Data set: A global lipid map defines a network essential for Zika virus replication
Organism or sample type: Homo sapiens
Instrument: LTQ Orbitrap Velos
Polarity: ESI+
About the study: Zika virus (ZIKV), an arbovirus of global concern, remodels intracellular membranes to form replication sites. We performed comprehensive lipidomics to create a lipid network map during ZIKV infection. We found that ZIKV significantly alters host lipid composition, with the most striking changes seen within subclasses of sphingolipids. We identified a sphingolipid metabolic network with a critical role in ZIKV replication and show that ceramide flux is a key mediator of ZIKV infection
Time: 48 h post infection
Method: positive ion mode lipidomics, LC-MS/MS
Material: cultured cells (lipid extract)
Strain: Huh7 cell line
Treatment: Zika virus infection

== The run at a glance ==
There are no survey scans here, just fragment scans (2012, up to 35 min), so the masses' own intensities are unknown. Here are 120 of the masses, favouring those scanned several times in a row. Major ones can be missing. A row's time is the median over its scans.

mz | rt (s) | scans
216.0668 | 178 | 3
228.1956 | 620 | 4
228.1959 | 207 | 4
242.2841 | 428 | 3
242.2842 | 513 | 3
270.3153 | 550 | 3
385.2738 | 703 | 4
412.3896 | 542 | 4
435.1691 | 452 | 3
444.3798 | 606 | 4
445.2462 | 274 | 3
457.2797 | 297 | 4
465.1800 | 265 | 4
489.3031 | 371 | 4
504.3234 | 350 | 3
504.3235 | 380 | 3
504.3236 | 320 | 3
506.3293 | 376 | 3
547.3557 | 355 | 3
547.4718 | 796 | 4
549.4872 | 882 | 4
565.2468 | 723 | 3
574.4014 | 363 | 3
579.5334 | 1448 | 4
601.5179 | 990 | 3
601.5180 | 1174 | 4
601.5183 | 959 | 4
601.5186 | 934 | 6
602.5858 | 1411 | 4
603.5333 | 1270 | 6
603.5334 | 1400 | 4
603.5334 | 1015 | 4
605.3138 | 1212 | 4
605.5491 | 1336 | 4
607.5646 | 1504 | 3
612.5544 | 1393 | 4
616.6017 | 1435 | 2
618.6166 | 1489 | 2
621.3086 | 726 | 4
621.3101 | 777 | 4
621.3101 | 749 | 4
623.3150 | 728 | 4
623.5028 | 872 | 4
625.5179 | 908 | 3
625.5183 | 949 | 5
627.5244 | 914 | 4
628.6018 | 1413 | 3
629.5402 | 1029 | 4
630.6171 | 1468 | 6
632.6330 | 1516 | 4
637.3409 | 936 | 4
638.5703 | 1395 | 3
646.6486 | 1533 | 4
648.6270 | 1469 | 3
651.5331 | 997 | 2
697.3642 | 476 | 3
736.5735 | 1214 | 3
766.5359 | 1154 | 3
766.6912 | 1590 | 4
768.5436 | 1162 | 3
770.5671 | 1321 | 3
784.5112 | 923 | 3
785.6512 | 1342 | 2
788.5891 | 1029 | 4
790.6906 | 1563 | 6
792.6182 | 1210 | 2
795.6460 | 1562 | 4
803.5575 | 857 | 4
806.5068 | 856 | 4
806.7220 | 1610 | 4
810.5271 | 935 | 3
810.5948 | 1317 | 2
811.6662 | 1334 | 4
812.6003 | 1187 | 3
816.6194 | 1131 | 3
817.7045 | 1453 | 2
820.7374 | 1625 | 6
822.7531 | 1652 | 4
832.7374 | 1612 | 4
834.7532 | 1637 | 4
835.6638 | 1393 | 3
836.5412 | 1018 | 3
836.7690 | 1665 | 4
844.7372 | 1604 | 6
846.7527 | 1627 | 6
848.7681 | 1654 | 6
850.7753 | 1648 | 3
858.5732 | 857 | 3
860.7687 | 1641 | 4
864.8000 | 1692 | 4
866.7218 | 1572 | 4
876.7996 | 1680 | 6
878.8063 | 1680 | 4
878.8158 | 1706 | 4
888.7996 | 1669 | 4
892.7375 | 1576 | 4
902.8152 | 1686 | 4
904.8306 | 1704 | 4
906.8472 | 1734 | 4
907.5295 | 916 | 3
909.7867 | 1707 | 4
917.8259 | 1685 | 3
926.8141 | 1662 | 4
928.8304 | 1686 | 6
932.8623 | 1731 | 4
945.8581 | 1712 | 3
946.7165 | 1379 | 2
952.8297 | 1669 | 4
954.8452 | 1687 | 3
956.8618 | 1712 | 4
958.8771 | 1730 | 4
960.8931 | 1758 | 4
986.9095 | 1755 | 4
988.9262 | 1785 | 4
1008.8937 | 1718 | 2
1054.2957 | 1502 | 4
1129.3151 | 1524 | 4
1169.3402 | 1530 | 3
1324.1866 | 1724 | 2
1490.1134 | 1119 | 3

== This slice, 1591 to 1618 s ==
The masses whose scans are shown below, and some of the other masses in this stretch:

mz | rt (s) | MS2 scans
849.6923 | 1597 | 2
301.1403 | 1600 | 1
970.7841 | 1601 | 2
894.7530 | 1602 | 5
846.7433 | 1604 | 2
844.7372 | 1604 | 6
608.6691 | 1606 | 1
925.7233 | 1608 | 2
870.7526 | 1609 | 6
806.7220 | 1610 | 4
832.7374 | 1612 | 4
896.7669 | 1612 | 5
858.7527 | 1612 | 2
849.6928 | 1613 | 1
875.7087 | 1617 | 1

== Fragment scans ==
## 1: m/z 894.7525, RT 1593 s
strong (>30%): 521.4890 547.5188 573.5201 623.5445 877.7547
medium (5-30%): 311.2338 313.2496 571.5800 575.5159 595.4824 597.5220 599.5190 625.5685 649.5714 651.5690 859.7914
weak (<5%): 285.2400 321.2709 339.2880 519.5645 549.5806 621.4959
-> Best ion formula, uncertain: C57H100NO6+.

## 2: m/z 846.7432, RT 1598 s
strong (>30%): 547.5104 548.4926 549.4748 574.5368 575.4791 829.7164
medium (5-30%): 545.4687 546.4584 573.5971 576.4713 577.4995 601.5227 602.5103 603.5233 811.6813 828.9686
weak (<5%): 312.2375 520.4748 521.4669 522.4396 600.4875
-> Ion formula C53H98NO6+; adduct and structure open. What was isolated is the M+2 isotope of that ion.

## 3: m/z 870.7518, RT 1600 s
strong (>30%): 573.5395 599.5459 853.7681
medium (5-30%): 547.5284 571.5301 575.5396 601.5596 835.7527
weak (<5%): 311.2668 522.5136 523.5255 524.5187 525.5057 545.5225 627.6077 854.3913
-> Best ion formula, uncertain: C55H100NO6+. This scan alone may not settle the call. Much of the strong signal is not assigned to this ion.

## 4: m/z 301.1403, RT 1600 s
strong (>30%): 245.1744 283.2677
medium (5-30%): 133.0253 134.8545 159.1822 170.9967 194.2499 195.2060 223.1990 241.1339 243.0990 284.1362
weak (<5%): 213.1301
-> Best ion formula, uncertain: C16H22NaO4+. This scan alone may not settle the call.

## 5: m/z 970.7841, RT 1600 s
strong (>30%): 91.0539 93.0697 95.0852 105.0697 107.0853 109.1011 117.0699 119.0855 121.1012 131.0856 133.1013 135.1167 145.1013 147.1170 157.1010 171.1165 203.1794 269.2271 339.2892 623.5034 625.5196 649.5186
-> C63H104NO6+; most likely C63H100O6 as [M+NH4]+. No structure assigned. Confidence 1.00. Class: Glycerolipids.
Annotated peaks:
  91.0539 = C7H7+
  93.0697 = C7H9+
  95.0852 = C7H11+
  105.0697 = C8H9+
  107.0853 = C8H11+
  109.1011 = C8H13+
  117.0699 = C9H9+
  119.0855 = C9H11+
  121.1012 = C9H13+
  131.0856 = C10H11+
  133.1013 = C10H13+
  135.1167 = C10H15+
  145.1013 = C11H13+
  147.1170 = C11H15+
  157.1010 = C12H13+
  171.1165 = C13H15+
  203.1794 = C15H23+
  269.2271 = C20H29+
  339.2892 = C21H39O3+
  623.5034 = C41H67O4+
  625.5196 = C41H69O4+
  649.5186 = C43H69O4+

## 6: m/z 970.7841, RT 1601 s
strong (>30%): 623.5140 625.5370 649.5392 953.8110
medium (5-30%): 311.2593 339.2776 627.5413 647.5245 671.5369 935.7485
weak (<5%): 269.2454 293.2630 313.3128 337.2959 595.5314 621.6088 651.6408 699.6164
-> Ion formula C63H104NO6+; adduct and structure open. Confidence 0.92. Class: Glycerolipids.
Annotated peaks:
  311.2593 = C19H35O3+
  623.5140 = C37H69NO6+•
  647.5245 = C40H71O6+
  649.5392 = C40H73O6+
  651.6408 = C46H83O+
  671.5369 = C46H71O3+
  935.7485 = C63H99O5+

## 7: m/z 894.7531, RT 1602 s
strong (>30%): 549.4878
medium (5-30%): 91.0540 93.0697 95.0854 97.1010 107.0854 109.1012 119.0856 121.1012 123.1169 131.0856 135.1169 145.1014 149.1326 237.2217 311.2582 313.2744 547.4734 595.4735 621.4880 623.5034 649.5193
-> Level 3: TG 54:7 | C57H96O6 | [M+NH4]+.
Annotated peaks:
  91.0540 = C7H7+
  93.0697 = C7H9+
  95.0854 = C7H11+
  97.1010 = C7H13+
  107.0854 = C8H11+
  109.1012 = C8H13+
  119.0856 = C9H11+
  121.1012 = C9H13+
  123.1169 = C9H15+
  131.0856 = C10H11+
  135.1169 = C10H15+
  145.1014 = C11H13+
  149.1326 = C11H17+
  237.2217 = C16H29O+
  311.2582 = C19H35O3+
  313.2744 = C19H37O3+
  547.4734 = C35H63O4+
  549.4878 = C35H65O4+
  595.4735 = C39H63O4+
  621.4880 = C41H65O4+
  623.5034 = C41H67O4+
  649.5193 = C43H69O4+

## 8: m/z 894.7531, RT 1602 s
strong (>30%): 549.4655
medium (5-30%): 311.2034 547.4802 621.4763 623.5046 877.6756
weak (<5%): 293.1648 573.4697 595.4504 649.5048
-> Best ion formula, uncertain: C57H100NO6+.
Annotated peaks:
  549.4655 = C38H61O2+
  623.5046 = C41H67O4+

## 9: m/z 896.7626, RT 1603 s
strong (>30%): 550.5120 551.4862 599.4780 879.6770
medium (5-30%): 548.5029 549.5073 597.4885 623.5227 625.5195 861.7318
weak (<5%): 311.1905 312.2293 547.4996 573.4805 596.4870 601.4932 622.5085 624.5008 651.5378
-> Best ion formula, uncertain: C57H100NO6+. What was isolated is the M+2 isotope of that ion.

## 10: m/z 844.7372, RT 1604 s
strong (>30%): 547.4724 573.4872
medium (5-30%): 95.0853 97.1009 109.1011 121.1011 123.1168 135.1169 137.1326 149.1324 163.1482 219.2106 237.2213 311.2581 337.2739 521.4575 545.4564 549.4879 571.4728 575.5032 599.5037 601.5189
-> Lipid: TG 50:4 (C53H94O6, [M+NH4]+).
Annotated peaks:
  95.0853 = C7H11+
  97.1009 = C7H13+
  109.1011 = C8H13+
  121.1011 = C9H13+
  123.1168 = C9H15+
  135.1169 = C10H15+
  137.1326 = C10H17+
  149.1324 = C11H17+
  163.1482 = C12H19+
  219.2106 = C16H27+
  237.2213 = C16H29O+
  311.2581 = C19H35O3+
  337.2739 = C21H37O3+
  521.4575 = C33H61O4+
  545.4564 = C35H61O4+
  547.4724 = C35H63O4+
  549.4879 = C35H65O4+
  571.4728 = C37H63O4+
  573.4872 = C37H65O4+
  575.5032 = C37H67O4+
  599.5037 = C39H67O4+
  601.5189 = C39H69O4+

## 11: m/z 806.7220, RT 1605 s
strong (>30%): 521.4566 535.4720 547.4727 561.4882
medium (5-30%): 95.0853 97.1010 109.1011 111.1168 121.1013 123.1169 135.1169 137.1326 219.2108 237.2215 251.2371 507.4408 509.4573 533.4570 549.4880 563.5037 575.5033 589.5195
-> triacylglycerol; TG 47:2; C50H92O6; [M+NH4]+.
Annotated peaks:
  95.0853 = C7H11+
  97.1010 = C7H13+
  109.1011 = C8H13+
  111.1168 = C8H15+
  121.1013 = C9H13+
  123.1169 = C9H15+
  135.1169 = C10H15+
  137.1326 = C10H17+
  219.2108 = C16H27+
  237.2215 = C16H29O+
  251.2371 = C17H31O+
  507.4408 = C32H59O4+
  509.4573 = C32H61O4+
  521.4566 = C33H61O4+
  533.4570 = C34H61O4+
  535.4720 = C34H63O4+
  547.4727 = C35H63O4+
  549.4880 = C35H65O4+
  561.4882 = C36H65O4+
  563.5037 = C36H67O4+
  575.5033 = C37H67O4+
  589.5195 = C38H69O4+

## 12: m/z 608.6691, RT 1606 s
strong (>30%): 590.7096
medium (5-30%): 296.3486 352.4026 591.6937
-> Best ion formula, uncertain: C41H86NO+.

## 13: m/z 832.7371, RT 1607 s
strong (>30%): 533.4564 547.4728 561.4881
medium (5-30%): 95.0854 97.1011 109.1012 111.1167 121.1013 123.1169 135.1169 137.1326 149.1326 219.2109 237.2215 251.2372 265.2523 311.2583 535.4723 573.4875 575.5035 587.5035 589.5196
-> triacylglycerol; TG 49:3; C52H94O6; [M+NH4]+. Sum composition; the individual chains are not resolved.
Annotated peaks:
  95.0854 = C7H11+
  97.1011 = C7H13+
  109.1012 = C8H13+
  111.1167 = C8H15+
  121.1013 = C9H13+
  123.1169 = C9H15+
  135.1169 = C10H15+
  137.1326 = C10H17+
  149.1326 = C11H17+
  219.2109 = C16H27+
  237.2215 = C16H29O+
  251.2372 = C17H31O+
  265.2523 = C18H33O+
  311.2583 = C19H35O3+
  533.4564 = C34H61O4+
  535.4723 = C34H63O4+
  547.4728 = C35H63O4+
  561.4881 = C36H65O4+
  573.4875 = C37H65O4+
  575.5035 = C37H67O4+
  587.5035 = C38H67O4+
  589.5196 = C38H69O4+

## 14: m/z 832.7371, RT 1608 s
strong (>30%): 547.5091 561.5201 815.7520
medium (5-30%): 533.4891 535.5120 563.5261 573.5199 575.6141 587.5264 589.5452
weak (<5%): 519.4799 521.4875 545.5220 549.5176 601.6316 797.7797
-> Ion formula C52H98NO6+; adduct and structure open. This scan alone may not settle the call.

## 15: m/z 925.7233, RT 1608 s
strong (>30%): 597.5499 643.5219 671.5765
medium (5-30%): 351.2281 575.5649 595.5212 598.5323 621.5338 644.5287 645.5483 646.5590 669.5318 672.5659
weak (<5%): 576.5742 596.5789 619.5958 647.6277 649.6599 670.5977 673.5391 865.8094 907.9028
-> Best ion formula, uncertain: C59H98NaO6+. This scan alone may not settle the call.

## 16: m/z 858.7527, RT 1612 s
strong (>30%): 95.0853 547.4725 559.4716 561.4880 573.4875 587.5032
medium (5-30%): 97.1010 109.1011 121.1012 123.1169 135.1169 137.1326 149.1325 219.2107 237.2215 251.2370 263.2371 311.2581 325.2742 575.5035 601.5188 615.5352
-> triacylglycerol; TG 51:4; C54H96O6; [M+NH4]+.
Annotated peaks:
  95.0853 = C7H11+
  97.1010 = C7H13+
  109.1011 = C8H13+
  121.1012 = C9H13+
  123.1169 = C9H15+
  135.1169 = C10H15+
  137.1326 = C10H17+
  149.1325 = C11H17+
  219.2107 = C16H27+
  237.2215 = C16H29O+
  251.2370 = C17H31O+
  263.2371 = C18H31O+
  311.2581 = C19H35O3+
  325.2742 = C20H37O3+
  547.4725 = C35H63O4+
  559.4716 = C36H63O4+
  561.4880 = C36H65O4+
  573.4875 = C37H65O4+
  575.5035 = C37H67O4+
  587.5032 = C38H67O4+
  601.5188 = C39H69O4+
  615.5352 = C40H71O4+

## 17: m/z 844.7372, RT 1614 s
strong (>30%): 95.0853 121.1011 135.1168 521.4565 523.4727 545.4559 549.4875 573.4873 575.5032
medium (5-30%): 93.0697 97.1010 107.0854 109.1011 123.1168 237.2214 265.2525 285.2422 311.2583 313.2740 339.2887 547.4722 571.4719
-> Lipid: TG 50:4 (C53H94O6, [M+NH4]+).
Annotated peaks:
  93.0697 = C7H9+
  95.0853 = C7H11+
  97.1010 = C7H13+
  107.0854 = C8H11+
  109.1011 = C8H13+
  121.1011 = C9H13+
  123.1168 = C9H15+
  135.1168 = C10H15+
  237.2214 = C16H29O+
  265.2525 = C18H33O+
  285.2422 = C17H33O3+
  311.2583 = C19H35O3+
  313.2740 = C19H37O3+
  339.2887 = C21H39O3+
  521.4565 = C33H61O4+
  523.4727 = C33H63O4+
  545.4559 = C35H61O4+
  547.4722 = C35H63O4+
  549.4875 = C35H65O4+
  571.4719 = C37H63O4+
  573.4873 = C37H65O4+
  575.5032 = C37H67O4+

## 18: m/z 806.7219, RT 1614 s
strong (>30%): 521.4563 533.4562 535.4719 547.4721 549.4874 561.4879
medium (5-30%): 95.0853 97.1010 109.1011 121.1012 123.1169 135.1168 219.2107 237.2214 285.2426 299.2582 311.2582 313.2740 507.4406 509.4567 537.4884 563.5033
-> Lipid: TG 47:2 (C50H92O6, [M+NH4]+).
Annotated peaks:
  95.0853 = C7H11+
  97.1010 = C7H13+
  109.1011 = C8H13+
  121.1012 = C9H13+
  123.1169 = C9H15+
  135.1168 = C10H15+
  219.2107 = C16H27+
  237.2214 = C16H29O+
  285.2426 = C17H33O3+
  299.2582 = C18H35O3+
  311.2582 = C19H35O3+
  313.2740 = C19H37O3+
  507.4406 = C32H59O4+
  509.4567 = C32H61O4+
  521.4563 = C33H61O4+
  533.4562 = C34H61O4+
  535.4719 = C34H63O4+
  537.4884 = C34H65O4+
  547.4721 = C35H63O4+
  549.4874 = C35H65O4+
  561.4879 = C36H65O4+
  563.5033 = C36H67O4+

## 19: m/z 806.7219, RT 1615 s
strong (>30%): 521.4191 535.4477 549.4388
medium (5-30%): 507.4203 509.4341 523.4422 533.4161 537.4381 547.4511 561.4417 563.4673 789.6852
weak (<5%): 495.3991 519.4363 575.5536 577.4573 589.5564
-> Best ion formula, uncertain: C50H96NO6+. Much of the strong signal is not assigned to this ion.

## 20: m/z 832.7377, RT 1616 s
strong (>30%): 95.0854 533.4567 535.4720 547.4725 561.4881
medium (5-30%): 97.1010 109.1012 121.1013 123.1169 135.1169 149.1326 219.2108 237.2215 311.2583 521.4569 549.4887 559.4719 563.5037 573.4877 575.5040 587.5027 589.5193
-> Lipid: TG 49:3 (C52H94O6, [M+NH4]+).
Annotated peaks:
  95.0854 = C7H11+
  97.1010 = C7H13+
  109.1012 = C8H13+
  121.1013 = C9H13+
  123.1169 = C9H15+
  135.1169 = C10H15+
  149.1326 = C11H17+
  219.2108 = C16H27+
  237.2215 = C16H29O+
  311.2583 = C19H35O3+
  521.4569 = C33H61O4+
  533.4567 = C34H61O4+
  535.4720 = C34H63O4+
  547.4725 = C35H63O4+
  549.4887 = C35H65O4+
  559.4719 = C36H63O4+
  561.4881 = C36H65O4+
  563.5037 = C36H67O4+
  573.4877 = C37H65O4+
  575.5040 = C37H67O4+
  587.5027 = C38H67O4+
  589.5193 = C38H69O4+

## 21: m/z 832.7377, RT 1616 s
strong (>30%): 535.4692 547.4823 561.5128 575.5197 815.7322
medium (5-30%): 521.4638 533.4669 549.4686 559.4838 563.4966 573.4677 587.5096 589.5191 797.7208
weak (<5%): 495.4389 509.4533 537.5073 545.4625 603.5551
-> Ion formula C52H98NO6+; adduct and structure open. Confidence 0.95.
Annotated peaks:
  561.5128 = C36H67NO3+•
  589.5191 = C38H69O4+
  815.7322 = C52H97NO5+•

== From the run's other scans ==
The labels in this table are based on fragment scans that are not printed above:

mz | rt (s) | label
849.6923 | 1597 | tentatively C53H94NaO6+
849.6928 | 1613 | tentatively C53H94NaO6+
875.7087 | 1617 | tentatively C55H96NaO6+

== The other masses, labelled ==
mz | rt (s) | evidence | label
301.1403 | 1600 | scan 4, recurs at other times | tentatively C16H22NaO4+ (perhaps background, or a peak's tail)
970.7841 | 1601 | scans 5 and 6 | probably C63H100O6 [M+NH4]+
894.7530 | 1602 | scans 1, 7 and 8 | TG 54:7, C57H96O6 [M+NH4]+
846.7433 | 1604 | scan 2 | perhaps an isotope peak of C53H98NO6+
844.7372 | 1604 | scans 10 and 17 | TG 50:4, C53H94O6 [M+NH4]+
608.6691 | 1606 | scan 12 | tentatively C41H86NO+
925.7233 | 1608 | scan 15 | tentatively C59H98NaO6+
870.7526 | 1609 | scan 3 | tentatively C55H100NO6+ (the spectrum may be mixed)
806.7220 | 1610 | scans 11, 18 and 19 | TG 47:2, C50H92O6 [M+NH4]+
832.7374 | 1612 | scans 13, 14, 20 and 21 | TG 49:3, C52H94O6 [M+NH4]+
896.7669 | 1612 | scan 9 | perhaps an isotope peak of C57H100NO6+
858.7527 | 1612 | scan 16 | TG 51:4, C54H96O6 [M+NH4]+